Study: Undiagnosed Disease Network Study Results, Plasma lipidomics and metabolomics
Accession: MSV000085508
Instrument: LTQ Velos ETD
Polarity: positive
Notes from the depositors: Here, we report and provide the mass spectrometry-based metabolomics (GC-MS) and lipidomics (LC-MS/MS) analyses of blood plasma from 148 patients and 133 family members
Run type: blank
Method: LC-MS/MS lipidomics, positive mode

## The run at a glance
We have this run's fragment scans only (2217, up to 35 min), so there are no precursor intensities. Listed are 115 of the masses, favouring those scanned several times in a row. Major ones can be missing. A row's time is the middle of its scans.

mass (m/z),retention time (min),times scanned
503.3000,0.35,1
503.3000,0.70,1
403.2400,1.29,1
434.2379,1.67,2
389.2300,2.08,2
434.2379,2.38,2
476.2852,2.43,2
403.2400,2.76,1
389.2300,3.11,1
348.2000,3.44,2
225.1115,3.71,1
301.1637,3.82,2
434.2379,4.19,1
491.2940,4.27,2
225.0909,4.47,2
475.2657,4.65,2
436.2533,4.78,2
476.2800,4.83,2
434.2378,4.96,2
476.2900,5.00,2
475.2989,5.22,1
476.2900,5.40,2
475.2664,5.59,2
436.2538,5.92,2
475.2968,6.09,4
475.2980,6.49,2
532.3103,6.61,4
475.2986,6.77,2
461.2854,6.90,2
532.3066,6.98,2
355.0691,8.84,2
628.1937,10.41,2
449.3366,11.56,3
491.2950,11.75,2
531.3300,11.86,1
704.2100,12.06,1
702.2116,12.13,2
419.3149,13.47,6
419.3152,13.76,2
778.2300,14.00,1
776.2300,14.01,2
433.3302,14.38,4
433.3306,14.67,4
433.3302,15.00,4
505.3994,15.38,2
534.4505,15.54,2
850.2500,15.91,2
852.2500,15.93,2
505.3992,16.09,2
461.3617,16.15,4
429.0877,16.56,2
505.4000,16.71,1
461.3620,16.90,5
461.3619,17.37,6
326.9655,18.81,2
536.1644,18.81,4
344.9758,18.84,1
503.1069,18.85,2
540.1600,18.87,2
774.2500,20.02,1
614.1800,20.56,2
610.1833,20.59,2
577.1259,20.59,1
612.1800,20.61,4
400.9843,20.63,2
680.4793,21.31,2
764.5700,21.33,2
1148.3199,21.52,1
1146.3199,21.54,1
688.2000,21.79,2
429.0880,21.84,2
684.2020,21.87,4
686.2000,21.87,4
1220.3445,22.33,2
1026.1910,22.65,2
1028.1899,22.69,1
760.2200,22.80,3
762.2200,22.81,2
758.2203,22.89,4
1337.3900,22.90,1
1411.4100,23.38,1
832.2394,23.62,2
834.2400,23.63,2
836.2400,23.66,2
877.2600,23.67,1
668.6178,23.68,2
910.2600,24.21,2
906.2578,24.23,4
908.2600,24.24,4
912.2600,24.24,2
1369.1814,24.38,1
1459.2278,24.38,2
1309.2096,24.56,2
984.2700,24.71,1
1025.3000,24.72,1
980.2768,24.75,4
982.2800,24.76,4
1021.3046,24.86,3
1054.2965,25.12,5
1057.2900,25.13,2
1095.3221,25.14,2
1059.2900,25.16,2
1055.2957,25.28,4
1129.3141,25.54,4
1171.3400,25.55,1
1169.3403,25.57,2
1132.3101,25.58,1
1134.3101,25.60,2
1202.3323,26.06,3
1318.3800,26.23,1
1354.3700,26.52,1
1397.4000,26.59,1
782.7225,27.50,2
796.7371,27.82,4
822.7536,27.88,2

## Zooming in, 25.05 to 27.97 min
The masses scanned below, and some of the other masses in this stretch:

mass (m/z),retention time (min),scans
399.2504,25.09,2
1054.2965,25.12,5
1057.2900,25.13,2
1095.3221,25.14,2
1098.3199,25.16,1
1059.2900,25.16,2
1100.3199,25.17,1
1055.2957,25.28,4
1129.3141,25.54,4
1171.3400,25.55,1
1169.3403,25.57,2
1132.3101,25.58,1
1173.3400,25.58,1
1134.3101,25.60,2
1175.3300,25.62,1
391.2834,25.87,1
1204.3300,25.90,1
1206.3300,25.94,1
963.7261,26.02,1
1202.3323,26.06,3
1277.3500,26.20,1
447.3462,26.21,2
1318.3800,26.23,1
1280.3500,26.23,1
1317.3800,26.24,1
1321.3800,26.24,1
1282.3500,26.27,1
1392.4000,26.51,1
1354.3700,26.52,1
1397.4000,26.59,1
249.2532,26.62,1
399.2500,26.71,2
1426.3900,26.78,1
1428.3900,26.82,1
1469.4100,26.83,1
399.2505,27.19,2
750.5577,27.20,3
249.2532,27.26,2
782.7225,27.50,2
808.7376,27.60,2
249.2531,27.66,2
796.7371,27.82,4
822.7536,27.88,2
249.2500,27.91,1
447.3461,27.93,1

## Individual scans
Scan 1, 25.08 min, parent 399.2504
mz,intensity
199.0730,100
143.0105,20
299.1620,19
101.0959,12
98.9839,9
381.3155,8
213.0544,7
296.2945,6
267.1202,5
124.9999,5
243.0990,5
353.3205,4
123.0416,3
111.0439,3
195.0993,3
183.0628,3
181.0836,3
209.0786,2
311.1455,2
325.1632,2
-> Formula C18H39O7P, ion [M+H]+. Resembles Tri(butoxyethyl)phosphate (CCCCOCCOP(=O)(OCCOCCCC)OCCOCCCC) but not peak for peak; possibly an isomer.
Peak assignments: 124.9999 C2H6O4P+; 143.0105 C2H8O5P+; 199.0730 C6H16O5P+; 243.0990 C8H20O6P+; 299.1620 C12H28O6P+

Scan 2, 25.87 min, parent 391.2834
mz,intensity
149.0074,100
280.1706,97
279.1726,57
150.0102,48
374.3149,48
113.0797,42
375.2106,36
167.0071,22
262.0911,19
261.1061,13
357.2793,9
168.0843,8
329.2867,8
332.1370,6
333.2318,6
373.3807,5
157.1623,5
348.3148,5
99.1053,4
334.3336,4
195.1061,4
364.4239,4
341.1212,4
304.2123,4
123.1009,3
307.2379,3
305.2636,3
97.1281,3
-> The ion is C24H39O4+. A better scan would help confirm this. Much of the strong signal is not assigned to this ion.

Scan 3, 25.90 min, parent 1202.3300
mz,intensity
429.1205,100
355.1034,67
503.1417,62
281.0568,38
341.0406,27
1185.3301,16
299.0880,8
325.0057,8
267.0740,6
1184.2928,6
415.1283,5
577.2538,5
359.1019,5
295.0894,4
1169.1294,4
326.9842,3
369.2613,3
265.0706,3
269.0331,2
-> Likely siloxane background ion. A better scan would help confirm this.

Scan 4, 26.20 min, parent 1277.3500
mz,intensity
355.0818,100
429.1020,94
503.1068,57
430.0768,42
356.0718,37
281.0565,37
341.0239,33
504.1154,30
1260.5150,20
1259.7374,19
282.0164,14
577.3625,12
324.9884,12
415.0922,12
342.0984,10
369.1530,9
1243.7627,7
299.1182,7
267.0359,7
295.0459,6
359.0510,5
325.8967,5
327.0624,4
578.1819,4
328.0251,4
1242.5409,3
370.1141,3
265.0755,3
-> Likely siloxane background ion. A better scan would help confirm this.

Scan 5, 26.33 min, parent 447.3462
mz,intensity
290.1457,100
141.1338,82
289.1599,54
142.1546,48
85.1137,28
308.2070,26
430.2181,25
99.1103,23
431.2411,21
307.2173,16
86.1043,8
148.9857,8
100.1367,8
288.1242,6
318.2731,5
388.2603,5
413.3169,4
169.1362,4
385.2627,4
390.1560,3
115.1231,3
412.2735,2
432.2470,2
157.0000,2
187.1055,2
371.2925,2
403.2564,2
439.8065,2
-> Tentative composition C28H47O4+. A better scan would help confirm this. Much of the strong signal is not assigned to this ion.

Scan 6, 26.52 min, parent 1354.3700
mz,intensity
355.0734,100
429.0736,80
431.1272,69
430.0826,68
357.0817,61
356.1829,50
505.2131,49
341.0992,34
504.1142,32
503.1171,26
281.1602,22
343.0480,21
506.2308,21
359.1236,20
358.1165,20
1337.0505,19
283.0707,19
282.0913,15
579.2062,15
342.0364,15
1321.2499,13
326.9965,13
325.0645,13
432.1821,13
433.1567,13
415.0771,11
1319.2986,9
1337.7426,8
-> Likely siloxane background ion. A better scan would help confirm this.

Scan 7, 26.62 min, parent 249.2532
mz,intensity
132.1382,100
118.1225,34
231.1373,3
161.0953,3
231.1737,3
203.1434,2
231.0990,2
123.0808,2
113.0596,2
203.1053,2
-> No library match. No confident formula. Low-mass fragments fit 132.1382 C7H18NO+, 118.1225 C6H16NO+.

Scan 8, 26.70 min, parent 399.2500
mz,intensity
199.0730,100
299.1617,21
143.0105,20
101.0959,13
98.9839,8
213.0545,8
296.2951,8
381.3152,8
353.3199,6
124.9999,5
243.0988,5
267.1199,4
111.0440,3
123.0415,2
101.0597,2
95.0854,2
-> Formula C18H39O7P, ion [M+H]+. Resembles Tri(butoxyethyl)phosphate (CCCCOCCOP(=O)(OCCOCCCC)OCCOCCCC) but not peak for peak; possibly an isomer.
Peak assignments: 98.9839 H4O4P+; 101.0959 C6H13O+; 124.9999 C2H6O4P+; 143.0105 C2H8O5P+; 199.0730 C6H16O5P+; 243.0988 C8H20O6P+; 299.1617 C12H28O6P+

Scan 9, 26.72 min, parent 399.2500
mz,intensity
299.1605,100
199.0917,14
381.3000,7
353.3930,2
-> Tentatively Tri(butoxyethyl)phosphate, CCCCOC(C)OP(=O)(OC(C)OCCCC)OC(C)OCCCC (C18H39O7P, [M+H]+).
Peak assignments: 299.1605 C12H28O6P+
Candidates for C18H39O7P [M+H]+, with the chance of each: Tri(butoxyethyl)phosphate, CCCCOC(C)OP(=O)(OC(C)OCCCC)OC(C)OCCCC: 0.57; none of these: 0.43

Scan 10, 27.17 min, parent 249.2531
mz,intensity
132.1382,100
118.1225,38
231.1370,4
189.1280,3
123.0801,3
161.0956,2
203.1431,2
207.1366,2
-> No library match. No confident formula. Low-mass fragments fit 132.1382 C7H18NO+, 118.1225 C6H16NO+.

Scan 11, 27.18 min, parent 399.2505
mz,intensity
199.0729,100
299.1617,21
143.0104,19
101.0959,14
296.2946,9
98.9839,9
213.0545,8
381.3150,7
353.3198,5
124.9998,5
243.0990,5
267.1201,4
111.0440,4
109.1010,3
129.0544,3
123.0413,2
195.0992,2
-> Formula C18H39O7P, ion [M+H]+. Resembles Tri(butoxyethyl)phosphate (CCCCOCCOP(=O)(OCCOCCCC)OCCOCCCC) but not peak for peak; possibly an isomer.
Peak assignments: 98.9839 H4O4P+; 101.0959 C6H13O+; 124.9998 C2H6O4P+; 143.0104 C2H8O5P+; 199.0729 C6H16O5P+; 243.0990 C8H20O6P+; 299.1617 C12H28O6P+

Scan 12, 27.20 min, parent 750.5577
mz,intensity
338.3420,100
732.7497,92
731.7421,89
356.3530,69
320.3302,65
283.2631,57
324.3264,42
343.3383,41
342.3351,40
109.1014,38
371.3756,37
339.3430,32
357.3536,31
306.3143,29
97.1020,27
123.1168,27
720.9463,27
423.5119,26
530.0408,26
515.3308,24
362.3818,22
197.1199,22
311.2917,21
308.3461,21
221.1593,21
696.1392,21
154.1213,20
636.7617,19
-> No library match. No confident formula. Low-mass fragments fit 123.1168 C9H15+, 109.1014 C8H13+.

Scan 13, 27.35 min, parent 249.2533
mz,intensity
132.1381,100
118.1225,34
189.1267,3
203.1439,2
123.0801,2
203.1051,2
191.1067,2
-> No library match. No confident formula. Low-mass fragments fit 132.1381 C7H18NO+, 118.1225 C6H16NO+.

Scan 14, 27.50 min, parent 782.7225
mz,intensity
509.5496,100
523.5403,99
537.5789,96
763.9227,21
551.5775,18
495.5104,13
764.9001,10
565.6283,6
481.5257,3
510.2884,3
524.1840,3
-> Tentative composition C48H96NO6+.

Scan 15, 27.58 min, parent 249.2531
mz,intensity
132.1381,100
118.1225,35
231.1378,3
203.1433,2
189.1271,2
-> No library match. No confident formula. Low-mass fragments fit 132.1381 C7H18NO+, 118.1225 C6H16NO+.

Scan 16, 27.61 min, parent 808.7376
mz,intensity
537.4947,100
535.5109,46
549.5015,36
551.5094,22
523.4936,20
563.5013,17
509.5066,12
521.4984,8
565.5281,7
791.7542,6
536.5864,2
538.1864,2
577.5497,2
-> Tentative composition C50H98NO6+.

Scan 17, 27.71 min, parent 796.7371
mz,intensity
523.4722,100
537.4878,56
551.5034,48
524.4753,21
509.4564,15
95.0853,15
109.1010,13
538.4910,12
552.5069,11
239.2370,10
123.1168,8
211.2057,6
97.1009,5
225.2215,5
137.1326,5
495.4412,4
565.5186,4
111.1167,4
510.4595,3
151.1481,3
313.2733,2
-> triacylglycerol; TG 46:0; C49H94O6; [M+NH4]+. Sum composition; the individual chains are not resolved.
Peak assignments: 95.0853 C7H11+; 97.1009 C7H13+; 109.1010 C8H13+; 123.1168 C9H15+; 137.1326 C10H17+; 211.2057 C14H27O+; 225.2215 C15H29O+; 239.2370 C16H31O+; 495.4412 C31H59O4+; 509.4564 C32H61O4+; 523.4722 C33H63O4+; 537.4878 C34H65O4+; 551.5034 C35H67O4+; 565.5186 C36H69O4+

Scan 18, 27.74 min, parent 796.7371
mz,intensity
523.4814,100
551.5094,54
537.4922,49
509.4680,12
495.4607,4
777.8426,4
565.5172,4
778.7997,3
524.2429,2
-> The ion is C49H98NO6+.

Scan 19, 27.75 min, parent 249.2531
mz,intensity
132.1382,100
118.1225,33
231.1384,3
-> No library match. No confident formula. Low-mass fragments fit 132.1382 C7H18NO+, 118.1225 C6H16NO+.

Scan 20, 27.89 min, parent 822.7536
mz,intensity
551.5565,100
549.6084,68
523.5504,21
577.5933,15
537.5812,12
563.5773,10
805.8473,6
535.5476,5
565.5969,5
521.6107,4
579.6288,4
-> Tentative composition C51H100NO6+. A better scan would help confirm this.

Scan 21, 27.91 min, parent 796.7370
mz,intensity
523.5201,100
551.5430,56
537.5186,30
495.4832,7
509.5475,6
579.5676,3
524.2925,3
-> Tentative composition C49H98NO6+.

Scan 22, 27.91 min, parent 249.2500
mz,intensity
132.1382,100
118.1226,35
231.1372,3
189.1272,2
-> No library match. No confident formula.

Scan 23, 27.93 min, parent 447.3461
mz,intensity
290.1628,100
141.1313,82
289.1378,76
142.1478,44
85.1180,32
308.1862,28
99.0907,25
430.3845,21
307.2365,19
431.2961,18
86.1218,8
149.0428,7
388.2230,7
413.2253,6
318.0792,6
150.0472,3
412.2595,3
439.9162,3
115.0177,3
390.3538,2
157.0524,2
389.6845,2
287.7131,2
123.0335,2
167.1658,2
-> Tentative composition C28H47O4+. A better scan would help confirm this. Much of the strong signal is not assigned to this ion.

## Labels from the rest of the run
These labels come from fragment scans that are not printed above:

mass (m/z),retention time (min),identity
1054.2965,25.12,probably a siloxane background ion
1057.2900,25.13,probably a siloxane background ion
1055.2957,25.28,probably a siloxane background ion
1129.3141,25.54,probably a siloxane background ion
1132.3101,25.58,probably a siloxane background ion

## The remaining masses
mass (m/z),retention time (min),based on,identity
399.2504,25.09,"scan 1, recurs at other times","tentatively Tri(butoxyethyl)phosphate or an isomer, C18H39O7P [M+H]+, usually a lab contaminant (perhaps background, or a peak's tail)"
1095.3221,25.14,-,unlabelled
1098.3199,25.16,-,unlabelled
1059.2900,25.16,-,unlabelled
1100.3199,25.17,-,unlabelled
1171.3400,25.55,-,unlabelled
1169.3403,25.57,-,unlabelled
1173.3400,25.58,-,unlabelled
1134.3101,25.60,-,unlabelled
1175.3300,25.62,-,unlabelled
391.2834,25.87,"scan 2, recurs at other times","probably C24H39O4+ (the spectrum may be mixed) (perhaps background, or a peak's tail)"
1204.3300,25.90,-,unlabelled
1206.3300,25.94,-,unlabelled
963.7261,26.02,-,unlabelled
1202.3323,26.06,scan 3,probably a siloxane background ion
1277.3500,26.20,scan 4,probably a siloxane background ion
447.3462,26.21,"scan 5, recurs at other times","tentatively C28H47O4+ (the spectrum may be mixed) (perhaps background, or a peak's tail)"
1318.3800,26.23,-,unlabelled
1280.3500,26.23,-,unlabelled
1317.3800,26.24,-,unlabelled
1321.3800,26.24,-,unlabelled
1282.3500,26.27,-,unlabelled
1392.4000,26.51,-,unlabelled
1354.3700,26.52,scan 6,probably a siloxane background ion
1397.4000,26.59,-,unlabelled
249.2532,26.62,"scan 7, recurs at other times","unlabelled (perhaps background, or a peak's tail)"
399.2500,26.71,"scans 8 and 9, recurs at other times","tentatively Tri(butoxyethyl)phosphate or an isomer, C18H39O7P [M+H]+, usually a lab contaminant (perhaps background, or a peak's tail)"
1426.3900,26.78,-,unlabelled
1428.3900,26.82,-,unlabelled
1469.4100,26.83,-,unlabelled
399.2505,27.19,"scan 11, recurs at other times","tentatively Tri(butoxyethyl)phosphate or an isomer, C18H39O7P [M+H]+, usually a lab contaminant (perhaps background, or a peak's tail)"
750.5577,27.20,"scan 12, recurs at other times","unlabelled (perhaps background, or a peak's tail)"
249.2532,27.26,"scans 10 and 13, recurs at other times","unlabelled (perhaps background, or a peak's tail)"
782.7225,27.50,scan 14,tentatively C48H96NO6+
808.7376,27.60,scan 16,tentatively C50H98NO6+
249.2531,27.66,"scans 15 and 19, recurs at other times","unlabelled (perhaps background, or a peak's tail)"
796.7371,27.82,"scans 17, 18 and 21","TG 46:0, C49H94O6 [M+NH4]+"
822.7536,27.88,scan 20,tentatively C51H100NO6+
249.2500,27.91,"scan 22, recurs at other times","unlabelled (perhaps background, or a peak's tail)"
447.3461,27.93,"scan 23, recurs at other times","tentatively C28H47O4+ (the spectrum may be mixed) (perhaps background, or a peak's tail)"